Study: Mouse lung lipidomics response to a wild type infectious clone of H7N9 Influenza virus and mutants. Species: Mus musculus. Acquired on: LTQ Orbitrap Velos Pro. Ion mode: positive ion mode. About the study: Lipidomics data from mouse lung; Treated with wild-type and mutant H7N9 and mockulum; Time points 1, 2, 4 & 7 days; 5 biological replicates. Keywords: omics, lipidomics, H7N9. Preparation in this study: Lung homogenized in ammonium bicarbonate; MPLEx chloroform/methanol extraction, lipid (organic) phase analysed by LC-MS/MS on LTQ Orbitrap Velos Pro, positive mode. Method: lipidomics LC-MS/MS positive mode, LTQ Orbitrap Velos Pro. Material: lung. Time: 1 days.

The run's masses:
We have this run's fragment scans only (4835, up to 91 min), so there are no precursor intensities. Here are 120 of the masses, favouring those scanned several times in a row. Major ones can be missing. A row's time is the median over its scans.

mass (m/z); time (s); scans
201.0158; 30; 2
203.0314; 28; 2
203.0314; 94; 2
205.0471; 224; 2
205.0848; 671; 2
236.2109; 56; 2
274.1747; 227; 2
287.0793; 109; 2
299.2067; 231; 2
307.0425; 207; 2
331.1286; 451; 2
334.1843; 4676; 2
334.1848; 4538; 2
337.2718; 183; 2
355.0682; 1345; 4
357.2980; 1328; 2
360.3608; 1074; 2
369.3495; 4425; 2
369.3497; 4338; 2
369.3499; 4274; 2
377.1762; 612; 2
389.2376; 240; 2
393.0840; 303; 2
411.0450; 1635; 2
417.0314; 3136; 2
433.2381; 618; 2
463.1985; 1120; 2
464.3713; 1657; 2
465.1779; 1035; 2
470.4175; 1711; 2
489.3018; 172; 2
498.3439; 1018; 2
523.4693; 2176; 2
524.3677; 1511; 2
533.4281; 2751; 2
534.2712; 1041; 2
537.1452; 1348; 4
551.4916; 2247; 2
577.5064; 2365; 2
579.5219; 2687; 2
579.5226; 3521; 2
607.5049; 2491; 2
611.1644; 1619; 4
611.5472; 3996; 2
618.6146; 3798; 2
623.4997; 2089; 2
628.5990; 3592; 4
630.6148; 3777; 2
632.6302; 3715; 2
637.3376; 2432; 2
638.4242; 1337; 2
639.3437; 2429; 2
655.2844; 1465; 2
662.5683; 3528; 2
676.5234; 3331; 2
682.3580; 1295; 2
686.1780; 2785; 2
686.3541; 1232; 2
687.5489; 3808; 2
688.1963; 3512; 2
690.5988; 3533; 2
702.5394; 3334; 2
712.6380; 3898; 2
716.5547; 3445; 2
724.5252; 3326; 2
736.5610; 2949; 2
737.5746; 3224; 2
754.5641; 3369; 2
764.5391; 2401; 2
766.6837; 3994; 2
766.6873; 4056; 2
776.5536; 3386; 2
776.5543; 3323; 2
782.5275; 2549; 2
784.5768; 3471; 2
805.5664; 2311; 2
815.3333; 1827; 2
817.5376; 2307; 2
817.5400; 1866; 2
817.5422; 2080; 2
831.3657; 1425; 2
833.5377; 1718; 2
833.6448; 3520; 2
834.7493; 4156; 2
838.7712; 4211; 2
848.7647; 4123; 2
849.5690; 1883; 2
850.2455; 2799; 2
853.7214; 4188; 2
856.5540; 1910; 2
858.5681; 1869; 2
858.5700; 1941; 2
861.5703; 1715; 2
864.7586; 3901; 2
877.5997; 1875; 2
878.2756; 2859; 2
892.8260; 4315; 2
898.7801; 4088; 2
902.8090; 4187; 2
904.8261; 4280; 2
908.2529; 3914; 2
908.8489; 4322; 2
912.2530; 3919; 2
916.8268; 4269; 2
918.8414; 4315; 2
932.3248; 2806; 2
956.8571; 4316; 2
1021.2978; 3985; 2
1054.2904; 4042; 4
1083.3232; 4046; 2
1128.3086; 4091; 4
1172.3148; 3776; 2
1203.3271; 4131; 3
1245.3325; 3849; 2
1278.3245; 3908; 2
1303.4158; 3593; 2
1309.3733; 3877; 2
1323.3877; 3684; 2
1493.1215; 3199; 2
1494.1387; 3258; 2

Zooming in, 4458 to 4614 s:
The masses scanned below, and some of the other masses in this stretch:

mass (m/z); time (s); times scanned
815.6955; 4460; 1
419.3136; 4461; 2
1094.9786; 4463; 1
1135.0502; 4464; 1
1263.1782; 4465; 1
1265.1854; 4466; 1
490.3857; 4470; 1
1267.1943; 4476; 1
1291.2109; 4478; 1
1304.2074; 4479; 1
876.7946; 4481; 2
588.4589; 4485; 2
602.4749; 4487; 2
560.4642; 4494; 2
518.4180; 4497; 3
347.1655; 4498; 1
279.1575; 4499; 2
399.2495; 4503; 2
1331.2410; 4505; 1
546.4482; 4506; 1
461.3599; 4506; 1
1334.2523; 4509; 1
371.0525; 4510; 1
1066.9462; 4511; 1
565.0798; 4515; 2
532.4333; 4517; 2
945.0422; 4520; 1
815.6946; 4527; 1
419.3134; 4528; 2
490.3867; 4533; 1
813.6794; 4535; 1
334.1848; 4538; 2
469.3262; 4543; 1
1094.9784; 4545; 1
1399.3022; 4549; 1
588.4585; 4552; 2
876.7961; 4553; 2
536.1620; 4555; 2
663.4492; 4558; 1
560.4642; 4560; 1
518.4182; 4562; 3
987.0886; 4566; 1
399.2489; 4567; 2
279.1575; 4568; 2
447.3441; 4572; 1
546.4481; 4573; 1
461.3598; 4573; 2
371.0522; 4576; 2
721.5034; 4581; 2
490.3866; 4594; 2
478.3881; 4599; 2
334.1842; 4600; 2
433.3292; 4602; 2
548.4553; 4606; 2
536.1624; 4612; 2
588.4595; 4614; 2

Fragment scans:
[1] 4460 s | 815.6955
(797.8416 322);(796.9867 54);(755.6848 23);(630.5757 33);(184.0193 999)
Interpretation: Best ion formula, uncertain: C47H96N2O6P+.

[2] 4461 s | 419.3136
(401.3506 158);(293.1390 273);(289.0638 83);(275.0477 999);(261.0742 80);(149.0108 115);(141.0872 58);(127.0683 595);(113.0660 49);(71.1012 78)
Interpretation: Ion formula C26H43O4+; adduct and structure open. This scan alone may not settle the call. Much of the strong signal is not assigned to this ion.

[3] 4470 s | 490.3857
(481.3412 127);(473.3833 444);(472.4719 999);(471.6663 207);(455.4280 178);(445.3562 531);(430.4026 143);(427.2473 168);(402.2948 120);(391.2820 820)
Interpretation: Best ion formula, uncertain: C30H52NO4+.

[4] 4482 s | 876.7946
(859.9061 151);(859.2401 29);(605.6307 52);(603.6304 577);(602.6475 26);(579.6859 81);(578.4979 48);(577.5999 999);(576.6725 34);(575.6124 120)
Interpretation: Ion formula C55H106NO6+; adduct and structure open. This scan alone may not settle the call.

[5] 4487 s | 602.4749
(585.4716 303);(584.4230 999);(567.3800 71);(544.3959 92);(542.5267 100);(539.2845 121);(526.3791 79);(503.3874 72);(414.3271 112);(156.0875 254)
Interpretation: Best ion formula, uncertain: C37H64NO5+.

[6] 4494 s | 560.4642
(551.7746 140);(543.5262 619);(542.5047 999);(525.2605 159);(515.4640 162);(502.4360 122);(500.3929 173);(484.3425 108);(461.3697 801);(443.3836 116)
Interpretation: Ion formula C35H62NO4+; adduct and structure open. This scan alone may not settle the call. Much of the strong signal is not assigned to this ion.

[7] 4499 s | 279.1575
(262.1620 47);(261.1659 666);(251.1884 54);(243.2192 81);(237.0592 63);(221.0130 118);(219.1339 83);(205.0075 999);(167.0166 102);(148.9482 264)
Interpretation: Ion formula C16H23O4+; adduct and structure open. This scan alone may not settle the call. Much of the strong signal is not assigned to this ion.

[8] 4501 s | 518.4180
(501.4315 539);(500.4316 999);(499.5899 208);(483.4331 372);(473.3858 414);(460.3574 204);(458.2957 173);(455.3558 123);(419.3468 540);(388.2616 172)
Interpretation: Best ion formula, uncertain: C32H56NO4+. Much of the strong signal is not assigned to this ion.

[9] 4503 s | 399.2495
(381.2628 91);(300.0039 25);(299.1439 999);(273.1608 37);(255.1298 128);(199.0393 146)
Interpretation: Ion formula C18H40O7P+; adduct and structure open. This scan alone may not settle the call. Much of the strong signal is not assigned to this ion.

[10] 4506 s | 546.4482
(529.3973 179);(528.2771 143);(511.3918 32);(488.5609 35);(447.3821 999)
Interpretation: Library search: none. Formula candidates: C34H60NO4+ 0.46.

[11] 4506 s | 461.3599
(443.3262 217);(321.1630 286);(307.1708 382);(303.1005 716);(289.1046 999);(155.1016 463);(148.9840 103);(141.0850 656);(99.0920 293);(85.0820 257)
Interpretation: Ion formula C29H49O4+; adduct and structure open. This scan alone may not settle the call. Much of the strong signal is not assigned to this ion.

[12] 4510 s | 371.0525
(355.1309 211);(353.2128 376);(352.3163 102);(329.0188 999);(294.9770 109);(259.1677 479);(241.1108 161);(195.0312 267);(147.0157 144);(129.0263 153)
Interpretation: Reads as metal adduct ion. This scan alone may not settle the call.

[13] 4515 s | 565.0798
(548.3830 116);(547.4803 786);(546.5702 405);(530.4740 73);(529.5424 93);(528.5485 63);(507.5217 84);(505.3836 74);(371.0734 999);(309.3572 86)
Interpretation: Tentatively dTDP-D-glucose, Cc1cn(C2CC(O)C(COP(=O)(O)OP(=O)(O)OC3OC(CO)C(O)C(O)C3O)O2)c(=O)[nH]c1=O or a related isomer (C16H26N2O16P2, [M+H]+).

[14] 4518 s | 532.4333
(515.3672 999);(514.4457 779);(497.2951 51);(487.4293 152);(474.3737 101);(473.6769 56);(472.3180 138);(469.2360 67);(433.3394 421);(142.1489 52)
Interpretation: Best ion formula, uncertain: C33H58NO4+. This scan alone may not settle the call. Much of the strong signal is not assigned to this ion.

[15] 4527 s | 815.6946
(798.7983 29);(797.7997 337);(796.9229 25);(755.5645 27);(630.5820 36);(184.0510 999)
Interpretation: Tentatively the lipid SM 42:1;O2 (C47H95N2O6P, [M+H]+).

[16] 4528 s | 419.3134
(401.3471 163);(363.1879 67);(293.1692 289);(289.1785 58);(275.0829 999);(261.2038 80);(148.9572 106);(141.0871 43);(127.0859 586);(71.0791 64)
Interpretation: Ion formula C26H43O4+; adduct and structure open. This scan alone may not settle the call. Much of the strong signal is not assigned to this ion.

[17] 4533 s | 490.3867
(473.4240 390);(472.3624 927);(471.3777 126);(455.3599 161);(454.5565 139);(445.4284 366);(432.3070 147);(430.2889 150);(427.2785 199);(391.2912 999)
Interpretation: Best ion formula, uncertain: C30H52NO4+. Much of the strong signal is not assigned to this ion.

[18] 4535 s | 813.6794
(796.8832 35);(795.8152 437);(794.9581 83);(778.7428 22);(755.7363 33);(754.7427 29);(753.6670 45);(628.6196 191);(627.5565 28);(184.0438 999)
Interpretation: Likely formula C47H93N2O6P ([M+H]+, ion C47H94N2O6P+). Class: Sphingolipids. This scan alone may not settle the call.

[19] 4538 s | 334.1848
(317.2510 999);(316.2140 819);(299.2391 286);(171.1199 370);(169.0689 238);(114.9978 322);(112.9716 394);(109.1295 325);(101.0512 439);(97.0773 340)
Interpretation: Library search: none. Formula: undetermined.

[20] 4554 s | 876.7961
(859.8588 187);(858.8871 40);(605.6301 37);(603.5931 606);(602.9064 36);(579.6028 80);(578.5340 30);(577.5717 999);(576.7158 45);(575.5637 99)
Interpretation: Ion formula C55H106NO6+; adduct and structure open. This scan alone may not settle the call.

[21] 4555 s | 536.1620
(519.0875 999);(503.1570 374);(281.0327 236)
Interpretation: Reads as siloxane background ion. This scan alone may not settle the call.

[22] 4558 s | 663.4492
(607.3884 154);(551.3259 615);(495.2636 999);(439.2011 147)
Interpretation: Likely Tris(2,4-di-tert-butylphenyl)phosphate, CC(C)(C)c1ccc(OP(=O)(Oc2ccc(C(C)(C)C)cc2C(C)(C)C)Oc2ccc(C(C)(C)C)cc2C(C)(C)C)c(C(C)(C)C)c1 (C42H63O4P, [M+H]+). Class: Organic phosphoric acids and derivatives.
Candidates for C42H63O4P [M+H]+, with the chance of each: Tris(2,4-di-tert-butylphenyl)phosphate, CC(C)(C)c1ccc(OP(=O)(Oc2ccc(C(C)(C)C)cc2C(C)(C)C)Oc2ccc(C(C)(C)C)cc2C(C)(C)C)c(C(C)(C)C)c1 (80%); tris(3,5-ditert-butylphenyl) phosphate, CC(C)(C)c1cc(OP(=O)(Oc2cc(C(C)(C)C)cc(C(C)(C)C)c2)Oc2cc(C(C)(C)C)cc(C(C)(C)C)c2)cc(C(C)(C)C)c1 (4%); other (16%)
Fragment ions: 439.2011 C26H32O4P+; 495.2636 C30H40O4P+; 551.3259 C34H48O4P+; 607.3884 C38H56O4P+ loss of C4H8

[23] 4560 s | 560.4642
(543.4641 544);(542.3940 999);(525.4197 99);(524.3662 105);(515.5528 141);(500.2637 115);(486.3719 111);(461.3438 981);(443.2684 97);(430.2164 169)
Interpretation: Best ion formula, uncertain: C35H62NO4+. This scan alone may not settle the call. Much of the strong signal is not assigned to this ion.

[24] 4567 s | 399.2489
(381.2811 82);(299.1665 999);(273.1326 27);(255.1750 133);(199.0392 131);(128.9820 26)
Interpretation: Ion formula C18H40O7P+; adduct and structure open. This scan alone may not settle the call. Much of the strong signal is not assigned to this ion.

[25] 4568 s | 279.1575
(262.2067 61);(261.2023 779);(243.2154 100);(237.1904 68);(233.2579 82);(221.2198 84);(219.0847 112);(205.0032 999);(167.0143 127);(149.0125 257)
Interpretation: Best ion formula, uncertain: C16H23O4+. Much of the strong signal is not assigned to this ion.

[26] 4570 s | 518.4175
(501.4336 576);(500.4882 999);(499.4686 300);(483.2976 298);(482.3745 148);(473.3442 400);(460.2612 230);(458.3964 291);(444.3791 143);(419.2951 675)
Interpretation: Best ion formula, uncertain: C32H56NO4+. Much of the strong signal is not assigned to this ion.

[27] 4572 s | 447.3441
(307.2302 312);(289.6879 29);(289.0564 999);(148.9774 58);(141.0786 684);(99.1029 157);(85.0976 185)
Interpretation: Best ion formula, uncertain: C28H47O4+. Much of the strong signal is not assigned to this ion.

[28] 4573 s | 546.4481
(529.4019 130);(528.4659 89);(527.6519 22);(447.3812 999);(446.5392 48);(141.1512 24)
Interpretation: Best ion formula, uncertain: C34H60NO4+.
Fragment ions: 447.3812 C29H51O3+ loss of C5H9NO

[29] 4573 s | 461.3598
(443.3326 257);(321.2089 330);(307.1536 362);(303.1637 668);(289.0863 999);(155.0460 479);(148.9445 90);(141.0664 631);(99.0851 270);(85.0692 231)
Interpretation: Ion formula C29H49O4+; adduct and structure open. This scan alone may not settle the call. Much of the strong signal is not assigned to this ion.

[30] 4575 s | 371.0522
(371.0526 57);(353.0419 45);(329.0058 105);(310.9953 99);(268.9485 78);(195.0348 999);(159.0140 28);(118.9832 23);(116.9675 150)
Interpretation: Reads as metal adduct ion.

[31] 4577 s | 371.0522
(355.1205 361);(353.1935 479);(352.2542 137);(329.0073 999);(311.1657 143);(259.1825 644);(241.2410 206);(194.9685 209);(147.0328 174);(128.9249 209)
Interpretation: Reads as metal adduct ion. This scan alone may not settle the call.

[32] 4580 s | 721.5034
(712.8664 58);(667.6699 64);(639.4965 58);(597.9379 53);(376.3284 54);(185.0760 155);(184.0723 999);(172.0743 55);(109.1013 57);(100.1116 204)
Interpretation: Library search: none. Formula: undetermined. Small ions: 109.1013 C8H13+, 100.1116 C6H14N+.

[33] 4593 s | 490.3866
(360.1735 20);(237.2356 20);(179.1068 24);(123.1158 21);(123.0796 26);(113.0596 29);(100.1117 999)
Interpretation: Best ion formula, uncertain: C30H52NO4+. This scan alone may not settle the call.
Fragment ions: 100.1117 C6H14N+

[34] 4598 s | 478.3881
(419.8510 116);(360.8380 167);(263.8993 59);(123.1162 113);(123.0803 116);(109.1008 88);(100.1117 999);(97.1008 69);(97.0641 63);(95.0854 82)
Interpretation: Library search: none. Formula candidates: C29H52NO4+ 0.32. Small ions: 123.1162 C9H15+, 123.0803 C8H11O+, 109.1008 C8H13+, 100.1117 C6H14N+, 97.1008 C7H13+, 97.0641 C6H9O+, 95.0854 C7H11+.

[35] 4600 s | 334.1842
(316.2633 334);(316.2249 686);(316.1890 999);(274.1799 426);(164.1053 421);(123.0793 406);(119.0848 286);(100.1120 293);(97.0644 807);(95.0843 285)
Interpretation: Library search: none. Formula: undetermined. Small ions: 119.0848 C9H11+, 100.1120 C6H14N+, 97.0644 C6H9O+.

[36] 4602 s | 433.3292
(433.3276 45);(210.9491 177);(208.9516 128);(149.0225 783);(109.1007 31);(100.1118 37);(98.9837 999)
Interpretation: Best ion formula, uncertain: C27H45O4+. Much of the strong signal is not assigned to this ion.

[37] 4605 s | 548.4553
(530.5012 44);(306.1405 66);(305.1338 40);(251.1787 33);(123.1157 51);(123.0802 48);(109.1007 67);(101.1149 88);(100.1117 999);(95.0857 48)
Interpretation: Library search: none. Formula candidates: C34H63NO2P+ 0.12. Small ions: 123.1157 C9H15+, 109.1007 C8H13+, 100.1117 C6H14N+.

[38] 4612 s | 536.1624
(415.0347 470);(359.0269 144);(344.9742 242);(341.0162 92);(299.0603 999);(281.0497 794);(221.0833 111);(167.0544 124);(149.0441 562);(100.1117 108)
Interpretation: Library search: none. Formula: undetermined. Small ions: 149.0441 C5H9O5+, 100.1117 C6H14N+.

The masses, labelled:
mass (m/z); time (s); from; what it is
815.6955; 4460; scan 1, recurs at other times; tentatively C47H96N2O6P+ (perhaps background, or a peak's tail)
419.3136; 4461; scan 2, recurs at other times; probably C26H43O4+ (the spectrum may be mixed) (perhaps background, or a peak's tail)
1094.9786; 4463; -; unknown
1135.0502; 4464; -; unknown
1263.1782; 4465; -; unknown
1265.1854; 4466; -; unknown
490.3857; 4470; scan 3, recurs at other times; tentatively C30H52NO4+ (perhaps background, or a peak's tail)
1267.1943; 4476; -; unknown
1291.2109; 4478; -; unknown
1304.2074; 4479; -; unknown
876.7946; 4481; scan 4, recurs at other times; probably C55H106NO6+ (perhaps background, or a peak's tail)
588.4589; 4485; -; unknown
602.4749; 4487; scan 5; tentatively C37H64NO5+
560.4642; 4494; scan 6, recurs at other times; probably C35H62NO4+ (the spectrum may be mixed) (perhaps background, or a peak's tail)
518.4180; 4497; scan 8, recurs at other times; tentatively C32H56NO4+ (the spectrum may be mixed) (perhaps background, or a peak's tail)
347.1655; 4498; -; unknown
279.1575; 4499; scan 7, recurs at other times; probably C16H23O4+ (the spectrum may be mixed) (perhaps background, or a peak's tail)
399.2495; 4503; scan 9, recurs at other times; probably C18H40O7P+ (the spectrum may be mixed) (perhaps background, or a peak's tail)
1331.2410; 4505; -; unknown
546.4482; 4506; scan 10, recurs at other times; unknown (perhaps background, or a peak's tail)
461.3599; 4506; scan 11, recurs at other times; probably C29H49O4+ (the spectrum may be mixed) (perhaps background, or a peak's tail)
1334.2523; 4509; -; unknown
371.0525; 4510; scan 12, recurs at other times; probably a metal adduct ion (perhaps background, or a peak's tail)
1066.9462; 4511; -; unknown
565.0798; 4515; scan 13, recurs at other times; tentatively dTDP-D-glucose or an isomer, C16H26N2O16P2 [M+H]+ (perhaps background, or a peak's tail)
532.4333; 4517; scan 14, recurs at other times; tentatively C33H58NO4+ (the spectrum may be mixed) (perhaps background, or a peak's tail)
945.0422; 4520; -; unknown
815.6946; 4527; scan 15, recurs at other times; tentatively SM 42:1;O2, C47H95N2O6P [M+H]+ (perhaps background, or a peak's tail)
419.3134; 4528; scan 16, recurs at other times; probably C26H43O4+ (the spectrum may be mixed) (perhaps background, or a peak's tail)
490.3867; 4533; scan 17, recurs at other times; tentatively C30H52NO4+ (the spectrum may be mixed) (perhaps background, or a peak's tail)
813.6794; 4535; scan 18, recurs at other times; probably C47H93N2O6P [M+H]+ (perhaps background, or a peak's tail)
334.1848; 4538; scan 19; unknown
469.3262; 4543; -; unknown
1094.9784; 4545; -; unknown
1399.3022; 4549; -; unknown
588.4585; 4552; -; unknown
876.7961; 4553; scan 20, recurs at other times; probably C55H106NO6+ (perhaps background, or a peak's tail)
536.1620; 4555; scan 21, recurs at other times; probably a siloxane background ion (perhaps background, or a peak's tail)
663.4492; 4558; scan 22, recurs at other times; likely Tris(2,4-di-tert-butylphenyl)phosphate, C42H63O4P [M+H]+, usually a lab contaminant (perhaps background, or a peak's tail)
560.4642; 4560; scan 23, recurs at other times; tentatively C35H62NO4+ (the spectrum may be mixed) (perhaps background, or a peak's tail)
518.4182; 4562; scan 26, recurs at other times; tentatively C32H56NO4+ (the spectrum may be mixed) (perhaps background, or a peak's tail)
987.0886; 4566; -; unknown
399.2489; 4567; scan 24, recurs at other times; probably C18H40O7P+ (the spectrum may be mixed) (perhaps background, or a peak's tail)
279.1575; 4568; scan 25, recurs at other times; tentatively C16H23O4+ (the spectrum may be mixed) (perhaps background, or a peak's tail)
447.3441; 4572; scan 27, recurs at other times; tentatively C28H47O4+ (the spectrum may be mixed) (perhaps background, or a peak's tail)
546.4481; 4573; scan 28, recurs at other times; tentatively C34H60NO4+ (perhaps background, or a peak's tail)
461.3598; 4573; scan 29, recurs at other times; probably C29H49O4+ (the spectrum may be mixed) (perhaps background, or a peak's tail)
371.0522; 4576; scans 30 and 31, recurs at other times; probably a metal adduct ion (perhaps background, or a peak's tail)
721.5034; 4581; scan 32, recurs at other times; unknown (perhaps background, or a peak's tail)
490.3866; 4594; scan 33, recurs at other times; tentatively C30H52NO4+ (perhaps background, or a peak's tail)
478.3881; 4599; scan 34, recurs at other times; unknown (perhaps background, or a peak's tail)
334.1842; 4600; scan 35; unknown
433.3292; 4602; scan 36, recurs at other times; tentatively C27H45O4+ (the spectrum may be mixed) (perhaps background, or a peak's tail)
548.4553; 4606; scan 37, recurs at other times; unknown (perhaps background, or a peak's tail)
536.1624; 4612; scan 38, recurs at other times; unknown (perhaps background, or a peak's tail)
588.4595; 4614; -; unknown